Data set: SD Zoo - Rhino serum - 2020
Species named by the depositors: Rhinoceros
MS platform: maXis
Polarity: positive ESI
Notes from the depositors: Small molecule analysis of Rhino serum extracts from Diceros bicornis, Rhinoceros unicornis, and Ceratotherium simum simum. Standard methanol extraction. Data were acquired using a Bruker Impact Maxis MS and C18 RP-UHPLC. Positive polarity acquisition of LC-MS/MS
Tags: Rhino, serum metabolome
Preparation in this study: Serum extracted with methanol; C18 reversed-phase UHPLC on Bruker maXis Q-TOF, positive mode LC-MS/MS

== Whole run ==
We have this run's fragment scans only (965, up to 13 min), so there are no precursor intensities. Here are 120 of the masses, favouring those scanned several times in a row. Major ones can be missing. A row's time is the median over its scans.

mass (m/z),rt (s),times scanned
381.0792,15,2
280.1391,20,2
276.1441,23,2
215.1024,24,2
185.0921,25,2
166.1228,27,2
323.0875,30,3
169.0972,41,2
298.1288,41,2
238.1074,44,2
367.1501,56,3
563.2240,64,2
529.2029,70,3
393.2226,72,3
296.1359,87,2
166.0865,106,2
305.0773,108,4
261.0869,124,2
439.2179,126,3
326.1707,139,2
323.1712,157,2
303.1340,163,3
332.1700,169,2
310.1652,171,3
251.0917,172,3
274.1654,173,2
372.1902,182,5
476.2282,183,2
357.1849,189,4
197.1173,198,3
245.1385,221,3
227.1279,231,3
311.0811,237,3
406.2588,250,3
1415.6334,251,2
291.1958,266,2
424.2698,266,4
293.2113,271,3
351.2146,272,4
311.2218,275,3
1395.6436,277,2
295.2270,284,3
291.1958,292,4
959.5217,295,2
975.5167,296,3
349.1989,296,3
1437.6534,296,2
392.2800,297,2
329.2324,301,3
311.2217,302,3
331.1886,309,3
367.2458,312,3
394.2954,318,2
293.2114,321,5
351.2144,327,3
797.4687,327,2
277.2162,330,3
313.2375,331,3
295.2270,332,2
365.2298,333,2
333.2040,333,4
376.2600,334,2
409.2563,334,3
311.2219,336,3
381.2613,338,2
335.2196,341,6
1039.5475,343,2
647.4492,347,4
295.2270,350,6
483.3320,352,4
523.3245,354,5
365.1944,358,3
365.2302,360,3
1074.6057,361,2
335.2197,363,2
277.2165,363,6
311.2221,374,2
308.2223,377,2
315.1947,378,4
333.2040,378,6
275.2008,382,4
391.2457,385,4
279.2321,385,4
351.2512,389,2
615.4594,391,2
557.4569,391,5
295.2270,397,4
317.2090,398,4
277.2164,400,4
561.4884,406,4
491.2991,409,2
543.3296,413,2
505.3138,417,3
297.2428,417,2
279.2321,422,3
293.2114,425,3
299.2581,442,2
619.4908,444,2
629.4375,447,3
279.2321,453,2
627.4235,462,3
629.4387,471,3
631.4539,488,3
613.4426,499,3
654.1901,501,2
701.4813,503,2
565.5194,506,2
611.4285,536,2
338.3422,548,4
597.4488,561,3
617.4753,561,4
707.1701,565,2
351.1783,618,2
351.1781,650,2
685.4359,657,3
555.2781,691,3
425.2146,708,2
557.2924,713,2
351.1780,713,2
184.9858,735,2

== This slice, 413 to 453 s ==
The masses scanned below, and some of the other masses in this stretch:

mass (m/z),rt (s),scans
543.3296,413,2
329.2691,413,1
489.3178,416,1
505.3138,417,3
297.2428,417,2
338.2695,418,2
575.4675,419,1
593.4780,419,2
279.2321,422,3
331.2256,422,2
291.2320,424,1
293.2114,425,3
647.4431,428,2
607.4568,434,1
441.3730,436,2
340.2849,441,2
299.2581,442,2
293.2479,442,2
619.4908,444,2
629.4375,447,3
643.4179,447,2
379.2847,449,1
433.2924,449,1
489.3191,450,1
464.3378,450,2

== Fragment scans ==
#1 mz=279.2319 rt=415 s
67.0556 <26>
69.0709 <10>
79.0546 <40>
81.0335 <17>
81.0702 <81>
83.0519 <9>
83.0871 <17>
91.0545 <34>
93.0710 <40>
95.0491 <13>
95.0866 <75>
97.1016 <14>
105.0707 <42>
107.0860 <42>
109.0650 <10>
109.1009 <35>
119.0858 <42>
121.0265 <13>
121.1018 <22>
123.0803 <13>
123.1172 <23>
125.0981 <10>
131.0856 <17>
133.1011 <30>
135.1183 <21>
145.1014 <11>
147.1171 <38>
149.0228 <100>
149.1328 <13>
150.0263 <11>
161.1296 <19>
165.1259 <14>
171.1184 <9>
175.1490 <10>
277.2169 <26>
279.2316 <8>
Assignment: Ion formula C18H31O2+; adduct and structure open. May be an in-source fragment. Estimated probability 0.99.
Fragment ions: 279.2316 = C18H31O2+ (precursor); 175.1490 = C13H19+ loss of C5H12O2; 149.1328 = C11H17+ loss of C7H14O2; 147.1171 = C11H15+ loss of C7H16O2; 145.1014 = C11H13+; 133.1011 = C10H13+ loss of C8H18O2; 131.0856 = C10H11+; 123.1172 = C9H15+ loss of C9H16O2; 123.0803 = C8H11O+ loss of C10H20O; 121.1018 = C9H13+ loss of C9H18O2; 119.0858 = C9H11+ loss of C9H20O2; 109.1009 = C8H13+ loss of C10H18O2; 109.0650 = C7H9O+ loss of C11H22O; 107.0860 = C8H11+ loss of C10H20O2; 105.0707 = C8H9+ loss of C10H22O2; 97.1016 = C7H13+ loss of C11H18O2; 95.0866 = C7H11+ loss of C11H20O2; 95.0491 = C6H7O+ loss of C12H24O; 93.0710 = C7H9+ loss of C11H22O2; 91.0545 = C7H7+ loss of C11H24O2; 81.0702 = C6H9+ loss of C12H22O2; 81.0335 = C5H5O+ loss of C13H26O; 79.0546 = C6H7+; 69.0709 = C5H9+

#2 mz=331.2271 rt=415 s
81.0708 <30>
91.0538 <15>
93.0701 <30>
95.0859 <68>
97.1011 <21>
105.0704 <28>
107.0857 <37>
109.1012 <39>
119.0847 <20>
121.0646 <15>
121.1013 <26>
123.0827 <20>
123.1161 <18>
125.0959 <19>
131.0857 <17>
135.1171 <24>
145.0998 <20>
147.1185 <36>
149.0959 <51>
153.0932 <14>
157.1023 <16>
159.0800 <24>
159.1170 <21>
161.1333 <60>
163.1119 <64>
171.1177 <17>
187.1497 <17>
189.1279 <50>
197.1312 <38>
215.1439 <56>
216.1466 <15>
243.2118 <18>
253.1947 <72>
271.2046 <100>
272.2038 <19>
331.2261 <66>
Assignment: Likely formula C21H30O3 ([M+H]+, ion C21H31O3+). Estimated probability 0.92.
Chance of each structure for C21H30O3 [M+H]+: COC(=O)C1(C)CCCC2(C)C3CC4C(=O)CC3(C=C4C)CCC12 (6%); C=CC1(C)CCC2=C(CCC3C(C)(C(=O)OC)CCCC23C)C1=O (4%); something else (90%)
Fragment ions: 331.2261 = C21H31O3+ (precursor); 243.2118 = C18H27+ loss of C3H4O3; 215.1439 = C15H19O+ loss of C6H12O2; 189.1279 = C13H17O+ loss of C8H14O2; 171.1177 = C13H15+ loss of C8H16O3; 163.1119 = C11H15O+ loss of C10H16O2; 161.1333 = C12H17+ loss of C9H14O3; 159.1170 = C12H15+ loss of C9H16O3; 159.0800 = C11H11O+ loss of C10H20O2; 157.1023 = C12H13+ loss of C9H18O3; 149.0959 = C10H13O+ loss of C11H18O2; 135.1171 = C10H15+ loss of C11H16O3; 131.0857 = C10H11+; 125.0959 = C8H13O+; 121.1013 = C9H13+; 121.0646 = C8H9O+; 109.1012 = C8H13+; 107.0857 = C8H11+; 105.0704 = C8H9+; 97.1011 = C7H13+; 95.0859 = C7H11+; 93.0701 = C7H9+; 91.0538 = C7H7+; 81.0708 = C6H9+

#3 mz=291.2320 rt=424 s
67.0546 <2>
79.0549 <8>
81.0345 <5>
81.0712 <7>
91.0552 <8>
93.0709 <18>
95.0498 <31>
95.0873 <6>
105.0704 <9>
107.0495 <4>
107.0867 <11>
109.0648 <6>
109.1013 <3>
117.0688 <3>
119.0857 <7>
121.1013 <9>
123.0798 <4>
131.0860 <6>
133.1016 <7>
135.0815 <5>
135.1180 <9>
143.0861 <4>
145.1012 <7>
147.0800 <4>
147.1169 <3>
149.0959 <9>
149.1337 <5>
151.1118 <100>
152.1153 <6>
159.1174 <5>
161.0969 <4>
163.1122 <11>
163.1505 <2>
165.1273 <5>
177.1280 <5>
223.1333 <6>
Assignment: Ion formula C19H31O2+; adduct and structure open. Estimated probability 1.00.
Fragment ions: 177.1280 = C12H17O+ loss of C7H14O; 165.1273 = C11H17O+ loss of C8H14O; 163.1122 = C11H15O+ loss of C8H16O; 161.0969 = C11H13O+ loss of C8H18O; 159.1174 = C12H15+ loss of C7H16O2; 151.1118 = C10H15O+ loss of C9H16O; 149.1337 = C11H17+ loss of C8H14O2; 149.0959 = C10H13O+ loss of C9H18O; 145.1012 = C11H13+ loss of C8H18O2; 135.1180 = C10H15+ loss of C9H16O2; 135.0815 = C9H11O+ loss of C10H20O; 133.1016 = C10H13+ loss of C9H18O2; 131.0860 = C10H11+ loss of C9H20O2; 121.1013 = C9H13+ loss of C10H18O2; 119.0857 = C9H11+ loss of C10H20O2; 109.0648 = C7H9O+ loss of C12H22O; 107.0867 = C8H11+ loss of C11H20O2; 105.0704 = C8H9+ loss of C11H22O2; 95.0498 = C6H7O+ loss of C13H24O; 93.0709 = C7H9+ loss of C12H22O2; 91.0552 = C7H7+; 81.0345 = C5H5O+; 79.0549 = C6H7+

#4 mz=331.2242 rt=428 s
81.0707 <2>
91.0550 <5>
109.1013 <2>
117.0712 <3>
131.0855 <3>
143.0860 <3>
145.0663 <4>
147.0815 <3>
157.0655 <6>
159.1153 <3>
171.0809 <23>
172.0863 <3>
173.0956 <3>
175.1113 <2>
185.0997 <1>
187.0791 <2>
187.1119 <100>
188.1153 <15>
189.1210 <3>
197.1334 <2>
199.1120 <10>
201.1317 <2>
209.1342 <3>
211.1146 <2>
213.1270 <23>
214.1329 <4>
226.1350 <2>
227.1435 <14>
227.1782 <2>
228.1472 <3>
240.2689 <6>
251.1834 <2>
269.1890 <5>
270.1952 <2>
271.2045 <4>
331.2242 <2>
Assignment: No formula scored well. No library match.

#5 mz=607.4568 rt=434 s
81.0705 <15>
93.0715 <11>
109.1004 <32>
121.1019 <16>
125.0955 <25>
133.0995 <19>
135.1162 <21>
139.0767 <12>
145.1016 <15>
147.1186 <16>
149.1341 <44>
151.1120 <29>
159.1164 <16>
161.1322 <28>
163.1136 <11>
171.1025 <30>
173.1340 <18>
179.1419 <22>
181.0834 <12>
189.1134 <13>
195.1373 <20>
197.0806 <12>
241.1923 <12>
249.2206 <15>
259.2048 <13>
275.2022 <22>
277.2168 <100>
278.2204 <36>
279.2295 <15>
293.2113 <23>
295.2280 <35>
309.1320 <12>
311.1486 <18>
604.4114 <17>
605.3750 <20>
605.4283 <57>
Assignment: By mass alone: 171.1025 C9H15O3+, 151.1120 C10H15O+, 145.1016 C11H13+, 121.1019 C9H13+, 81.0705 C6H9+. No formula scored well. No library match.

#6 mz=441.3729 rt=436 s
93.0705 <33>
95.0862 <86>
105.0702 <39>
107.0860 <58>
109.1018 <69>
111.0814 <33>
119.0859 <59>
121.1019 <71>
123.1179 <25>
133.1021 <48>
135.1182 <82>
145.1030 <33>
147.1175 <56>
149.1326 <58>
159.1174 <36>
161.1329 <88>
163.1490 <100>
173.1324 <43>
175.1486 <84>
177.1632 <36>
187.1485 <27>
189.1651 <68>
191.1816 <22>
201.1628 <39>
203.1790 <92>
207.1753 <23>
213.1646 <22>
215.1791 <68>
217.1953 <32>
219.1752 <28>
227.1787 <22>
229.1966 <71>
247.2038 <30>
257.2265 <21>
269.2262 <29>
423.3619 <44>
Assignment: Ion formula C30H49O2+; adduct and structure open. Estimated probability 1.00. Likely class: Prenol lipids.
Fragment ions: 269.2262 = C20H29+ loss of C10H20O2; 257.2265 = C19H29+ loss of C11H20O2; 229.1966 = C17H25+; 219.1752 = C15H23O+; 217.1953 = C16H25+; 215.1791 = C16H23+; 213.1646 = C16H21+; 207.1753 = C14H23O+; 203.1790 = C15H23+; 189.1651 = C14H21+; 187.1485 = C14H19+; 175.1486 = C13H19+; 173.1324 = C13H17+; 163.1490 = C12H19+; 161.1329 = C12H17+; 159.1174 = C12H15+; 149.1326 = C11H17+; 147.1175 = C11H15+; 133.1021 = C10H13+; 123.1179 = C9H15+; 121.1019 = C9H13+; 119.0859 = C9H11+; 111.0814 = C7H11O+; 109.1018 = C8H13+; 107.0860 = C8H11+; 105.0702 = C8H9+; 95.0862 = C7H11+; 93.0705 = C7H9+

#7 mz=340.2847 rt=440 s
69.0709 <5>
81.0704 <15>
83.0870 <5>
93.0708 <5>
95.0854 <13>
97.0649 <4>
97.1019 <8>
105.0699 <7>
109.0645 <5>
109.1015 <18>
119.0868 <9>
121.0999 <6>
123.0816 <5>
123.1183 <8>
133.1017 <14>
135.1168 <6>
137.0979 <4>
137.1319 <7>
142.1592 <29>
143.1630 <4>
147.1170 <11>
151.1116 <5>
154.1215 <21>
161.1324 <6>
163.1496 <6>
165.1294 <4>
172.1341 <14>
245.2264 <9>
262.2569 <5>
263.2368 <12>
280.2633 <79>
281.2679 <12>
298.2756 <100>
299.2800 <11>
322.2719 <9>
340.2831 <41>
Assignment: Likely formula C20H37NO3 ([M+H]+, ion C20H38NO3+). Estimated probability 0.78.
Fragment ions: 340.2831 = C20H38NO3+ (precursor); 298.2756 = C18H36NO2+ loss of C2H2O; 280.2633 = C18H34NO+ loss of C2H4O2; 263.2368 = C18H31O+ loss of C2H7NO2; 245.2264 = C18H29+; 172.1341 = C9H18NO2+ loss of C11H20O; 161.1324 = C12H17+; 151.1116 = C10H15O+ loss of C10H23NO2; 147.1170 = C11H15+; 142.1592 = C9H20N+ loss of C11H18O3; 137.1319 = C10H17+; 135.1168 = C10H15+; 133.1017 = C10H13+; 123.0816 = C8H11O+; 119.0868 = C9H11+; 109.1015 = C8H13+; 109.0645 = C7H9O+; 105.0699 = C8H9+; 97.1019 = C7H13+; 97.0649 = C6H9O+; 95.0854 = C7H11+; 93.0708 = C7H9+; 81.0704 = C6H9+; 69.0709 = C5H9+

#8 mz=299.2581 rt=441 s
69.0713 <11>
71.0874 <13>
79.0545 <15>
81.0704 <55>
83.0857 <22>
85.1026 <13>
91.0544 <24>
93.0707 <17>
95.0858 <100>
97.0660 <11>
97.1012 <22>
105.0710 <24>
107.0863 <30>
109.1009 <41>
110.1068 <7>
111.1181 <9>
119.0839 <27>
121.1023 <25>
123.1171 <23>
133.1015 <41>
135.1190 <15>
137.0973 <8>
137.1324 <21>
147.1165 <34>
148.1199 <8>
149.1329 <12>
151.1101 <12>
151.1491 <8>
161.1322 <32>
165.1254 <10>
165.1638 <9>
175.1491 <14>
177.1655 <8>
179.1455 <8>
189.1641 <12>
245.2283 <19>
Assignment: A weak lead: FA 18:1;O, C18H34O3, [M+H]+. Estimated probability 0.51.
Fragment ions: 165.1638 = C12H21+ loss of C6H14O3; 161.1322 = C12H17+; 151.1491 = C11H19+ loss of C7H16O3; 149.1329 = C11H17+; 147.1165 = C11H15+; 137.1324 = C10H17+ loss of C8H18O3; 137.0973 = C9H13O+; 133.1015 = C10H13+; 123.1171 = C9H15+ loss of C9H20O3; 121.1023 = C9H13+; 111.1181 = C8H15+ loss of C10H20O3; 109.1009 = C8H13+ loss of C10H22O3; 107.0863 = C8H11+; 105.0710 = C8H9+; 97.1012 = C7H13+; 97.0660 = C6H9O+; 95.0858 = C7H11+; 93.0707 = C7H9+; 91.0544 = C7H7+; 83.0857 = C6H11+; 81.0704 = C6H9+; 79.0545 = C6H7+

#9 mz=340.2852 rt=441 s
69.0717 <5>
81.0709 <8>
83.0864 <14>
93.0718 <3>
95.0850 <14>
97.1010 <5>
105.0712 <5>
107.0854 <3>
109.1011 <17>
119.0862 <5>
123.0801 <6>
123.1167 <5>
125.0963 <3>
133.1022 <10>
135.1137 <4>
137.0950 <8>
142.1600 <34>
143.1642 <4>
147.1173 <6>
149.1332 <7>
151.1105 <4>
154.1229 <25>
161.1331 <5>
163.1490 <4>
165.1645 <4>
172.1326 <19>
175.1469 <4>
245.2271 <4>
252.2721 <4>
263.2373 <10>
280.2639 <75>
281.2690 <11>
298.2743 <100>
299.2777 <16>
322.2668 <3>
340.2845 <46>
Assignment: Likely formula C20H37NO3 ([M+H]+, ion C20H38NO3+). Estimated probability 0.78. Likely class: Fatty Acyls.
Fragment ions: 340.2845 = C20H38NO3+ (precursor); 298.2743 = C18H36NO2+ loss of C2H2O; 280.2639 = C18H34NO+ loss of C2H4O2; 263.2373 = C18H31O+ loss of C2H7NO2; 245.2271 = C18H29+; 161.1331 = C12H17+; 154.1229 = C9H16NO+ loss of C11H22O2; 149.1332 = C11H17+ loss of C9H21NO3; 147.1173 = C11H15+; 142.1600 = C9H20N+ loss of C11H18O3; 133.1022 = C10H13+; 123.1167 = C9H15+; 123.0801 = C8H11O+; 119.0862 = C9H11+; 109.1011 = C8H13+; 97.1010 = C7H13+; 95.0850 = C7H11+; 83.0864 = C6H11+; 81.0709 = C6H9+

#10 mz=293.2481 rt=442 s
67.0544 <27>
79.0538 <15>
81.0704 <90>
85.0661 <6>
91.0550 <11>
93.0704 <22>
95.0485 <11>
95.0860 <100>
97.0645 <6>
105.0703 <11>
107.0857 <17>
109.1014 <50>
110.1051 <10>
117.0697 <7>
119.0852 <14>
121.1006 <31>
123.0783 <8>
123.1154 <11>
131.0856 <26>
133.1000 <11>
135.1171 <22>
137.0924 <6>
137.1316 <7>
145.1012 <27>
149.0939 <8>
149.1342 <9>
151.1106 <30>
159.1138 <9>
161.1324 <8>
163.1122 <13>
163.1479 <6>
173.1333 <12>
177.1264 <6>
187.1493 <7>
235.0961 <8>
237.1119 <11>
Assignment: A weak lead: FA 18:3 methyl ester, C19H32O2, [M+H]+. Estimated probability 0.57.
Fragment ions: 163.1479 = C12H19+ loss of C7H14O2; 163.1122 = C11H15O+ loss of C8H18O; 161.1324 = C12H17+ loss of C7H16O2; 145.1012 = C11H13+; 135.1171 = C10H15+ loss of C9H18O2; 131.0856 = C10H11+; 121.1006 = C9H13+ loss of C10H20O2; 119.0852 = C9H11+ loss of C10H22O2; 117.0697 = C9H9+; 109.1014 = C8H13+ loss of C11H20O2; 107.0857 = C8H11+ loss of C11H22O2; 105.0703 = C8H9+ loss of C11H24O2; 97.0645 = C6H9O+ loss of C13H24O; 95.0860 = C7H11+ loss of C12H22O2; 95.0485 = C6H7O+ loss of C13H26O; 93.0704 = C7H9+; 91.0550 = C7H7+; 81.0704 = C6H9+; 79.0538 = C6H7+; 67.0544 = C5H7+

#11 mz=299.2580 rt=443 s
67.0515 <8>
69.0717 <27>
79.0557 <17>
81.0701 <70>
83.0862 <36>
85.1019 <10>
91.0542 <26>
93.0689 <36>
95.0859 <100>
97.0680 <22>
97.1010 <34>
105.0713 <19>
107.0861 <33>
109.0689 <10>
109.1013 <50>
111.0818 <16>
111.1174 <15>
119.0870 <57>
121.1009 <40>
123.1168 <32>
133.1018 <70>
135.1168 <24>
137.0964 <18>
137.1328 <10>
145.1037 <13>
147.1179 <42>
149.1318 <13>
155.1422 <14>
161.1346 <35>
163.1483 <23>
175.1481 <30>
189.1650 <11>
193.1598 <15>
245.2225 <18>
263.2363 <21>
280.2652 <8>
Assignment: A weak lead: FA 18:1;O, C18H34O3, [M+H]+. Estimated probability 0.51.
Fragment ions: 163.1483 = C12H19+; 147.1179 = C11H15+; 137.1328 = C10H17+ loss of C8H18O3; 137.0964 = C9H13O+; 135.1168 = C10H15+; 133.1018 = C10H13+; 123.1168 = C9H15+ loss of C9H20O3; 121.1009 = C9H13+; 111.1174 = C8H15+ loss of C10H20O3; 109.1013 = C8H13+ loss of C10H22O3; 107.0861 = C8H11+; 97.1010 = C7H13+; 95.0859 = C7H11+; 91.0542 = C7H7+; 85.1019 = C6H13+; 83.0862 = C6H11+; 81.0701 = C6H9+

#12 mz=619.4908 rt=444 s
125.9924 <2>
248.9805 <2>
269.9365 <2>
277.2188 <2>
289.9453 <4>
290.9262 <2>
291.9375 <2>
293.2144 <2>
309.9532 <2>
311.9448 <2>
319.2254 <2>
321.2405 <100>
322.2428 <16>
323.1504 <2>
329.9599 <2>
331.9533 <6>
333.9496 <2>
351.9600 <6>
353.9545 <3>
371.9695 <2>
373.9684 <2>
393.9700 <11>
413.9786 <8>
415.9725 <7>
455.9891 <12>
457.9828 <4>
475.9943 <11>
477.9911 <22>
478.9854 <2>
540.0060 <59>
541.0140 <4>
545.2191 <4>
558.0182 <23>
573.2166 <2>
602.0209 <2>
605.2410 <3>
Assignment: Appears at about the same time as scan 8, and together they fit one molecule, C18H34O3, as [M+H]+ there and [2M+Na]+ here. So this ion is probably C36H68NaO6+.

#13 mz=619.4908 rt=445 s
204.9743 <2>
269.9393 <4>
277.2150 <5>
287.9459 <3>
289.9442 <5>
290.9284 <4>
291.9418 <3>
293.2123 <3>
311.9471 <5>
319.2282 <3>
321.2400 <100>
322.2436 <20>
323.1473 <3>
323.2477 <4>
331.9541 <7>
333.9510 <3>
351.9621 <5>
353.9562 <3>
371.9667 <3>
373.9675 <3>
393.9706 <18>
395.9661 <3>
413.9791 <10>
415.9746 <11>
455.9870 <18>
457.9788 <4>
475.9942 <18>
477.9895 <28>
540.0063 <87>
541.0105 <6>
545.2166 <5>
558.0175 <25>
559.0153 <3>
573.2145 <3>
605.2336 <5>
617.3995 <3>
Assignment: Comes out with scan 8, and together they fit one molecule, C18H34O3, as [M+H]+ there and [2M+Na]+ here. That would make the ion C36H68NaO6+.

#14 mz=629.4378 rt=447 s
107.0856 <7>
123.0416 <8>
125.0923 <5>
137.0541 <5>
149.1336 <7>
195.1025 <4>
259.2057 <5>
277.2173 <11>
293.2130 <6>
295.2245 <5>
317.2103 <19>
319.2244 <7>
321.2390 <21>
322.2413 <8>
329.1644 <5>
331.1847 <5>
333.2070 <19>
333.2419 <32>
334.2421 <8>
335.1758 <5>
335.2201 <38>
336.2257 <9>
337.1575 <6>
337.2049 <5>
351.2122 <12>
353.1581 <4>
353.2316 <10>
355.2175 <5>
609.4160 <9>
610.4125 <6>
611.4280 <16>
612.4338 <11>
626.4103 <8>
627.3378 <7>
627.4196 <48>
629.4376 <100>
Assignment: Losses from the precursor: H2O to 611.4280. By mass alone: 107.0856 C8H11+. No formula scored well. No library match.

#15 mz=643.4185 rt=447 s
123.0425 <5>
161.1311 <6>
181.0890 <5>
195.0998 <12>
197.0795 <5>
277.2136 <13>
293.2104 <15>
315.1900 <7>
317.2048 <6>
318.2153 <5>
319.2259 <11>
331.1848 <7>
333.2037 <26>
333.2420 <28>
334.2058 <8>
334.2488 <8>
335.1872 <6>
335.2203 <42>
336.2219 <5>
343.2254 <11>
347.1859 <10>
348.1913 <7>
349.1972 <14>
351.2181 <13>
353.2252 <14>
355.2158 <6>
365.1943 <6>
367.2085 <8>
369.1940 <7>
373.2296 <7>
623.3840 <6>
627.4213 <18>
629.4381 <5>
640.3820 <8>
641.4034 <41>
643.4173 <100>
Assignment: Tentative composition C36H60NaO8+.

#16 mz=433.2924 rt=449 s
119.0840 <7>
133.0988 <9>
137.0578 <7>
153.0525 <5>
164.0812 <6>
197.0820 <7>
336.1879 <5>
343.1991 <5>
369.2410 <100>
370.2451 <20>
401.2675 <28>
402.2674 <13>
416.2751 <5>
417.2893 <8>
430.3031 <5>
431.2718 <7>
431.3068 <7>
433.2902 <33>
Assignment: Losses from the precursor: CH4O to 401.2675. Candidate ion formulas, none certain: C24H42NaO5+ 0.24. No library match.

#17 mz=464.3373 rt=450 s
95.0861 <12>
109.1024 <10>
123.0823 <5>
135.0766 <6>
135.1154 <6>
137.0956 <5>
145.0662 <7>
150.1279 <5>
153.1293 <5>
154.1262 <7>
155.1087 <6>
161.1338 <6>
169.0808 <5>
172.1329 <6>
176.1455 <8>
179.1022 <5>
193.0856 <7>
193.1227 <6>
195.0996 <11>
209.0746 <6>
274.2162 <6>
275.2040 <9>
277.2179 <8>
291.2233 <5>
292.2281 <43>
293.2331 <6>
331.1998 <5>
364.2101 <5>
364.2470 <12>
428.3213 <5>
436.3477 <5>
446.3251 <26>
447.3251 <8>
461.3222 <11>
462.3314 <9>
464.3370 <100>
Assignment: Tentative composition C27H46NO5+.

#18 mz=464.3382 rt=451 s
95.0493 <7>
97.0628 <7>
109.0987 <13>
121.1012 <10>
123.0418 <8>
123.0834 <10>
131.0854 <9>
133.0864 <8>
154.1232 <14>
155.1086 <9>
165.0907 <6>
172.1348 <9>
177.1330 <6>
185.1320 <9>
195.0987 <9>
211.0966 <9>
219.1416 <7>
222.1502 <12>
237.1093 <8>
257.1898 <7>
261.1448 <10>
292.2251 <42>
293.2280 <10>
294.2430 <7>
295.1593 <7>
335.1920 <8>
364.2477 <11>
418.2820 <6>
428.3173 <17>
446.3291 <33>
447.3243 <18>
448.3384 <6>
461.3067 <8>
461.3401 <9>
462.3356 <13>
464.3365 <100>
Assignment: Tentative composition C27H46NO5+. This scan alone may not settle the call.

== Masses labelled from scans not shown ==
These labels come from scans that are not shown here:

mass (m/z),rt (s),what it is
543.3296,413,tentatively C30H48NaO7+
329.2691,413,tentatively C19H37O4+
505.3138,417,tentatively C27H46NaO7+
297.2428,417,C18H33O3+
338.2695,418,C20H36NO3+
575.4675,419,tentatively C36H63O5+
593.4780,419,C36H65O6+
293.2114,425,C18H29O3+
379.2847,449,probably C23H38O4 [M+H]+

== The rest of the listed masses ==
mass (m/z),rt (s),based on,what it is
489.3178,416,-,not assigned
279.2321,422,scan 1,C18H31O2+
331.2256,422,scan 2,probably C21H30O3 [M+H]+
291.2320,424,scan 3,C19H31O2+
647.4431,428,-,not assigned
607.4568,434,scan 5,not assigned
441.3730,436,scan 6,C30H49O2+
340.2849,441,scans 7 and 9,probably C20H37NO3 [M+H]+
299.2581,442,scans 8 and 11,"tentatively FA 18:1;O, C18H34O3 [M+H]+"
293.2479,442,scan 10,"tentatively FA 18:3 methyl ester, C19H32O2 [M+H]+"
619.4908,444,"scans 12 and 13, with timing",probably [2M+Na]+ of the molecule that gives 299.2581 (tentatively FA 18:1;O)
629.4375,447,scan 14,not assigned
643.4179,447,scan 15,tentatively C36H60NaO8+
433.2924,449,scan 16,not assigned
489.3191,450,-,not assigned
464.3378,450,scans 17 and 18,tentatively C27H46NO5+

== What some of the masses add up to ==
- At 442 s, 2 masses probably come from one molecule, tentatively FA 18:1;O (C18H34O3): 299.2581 [M+H]+ and 619.4908 [2M+Na]+.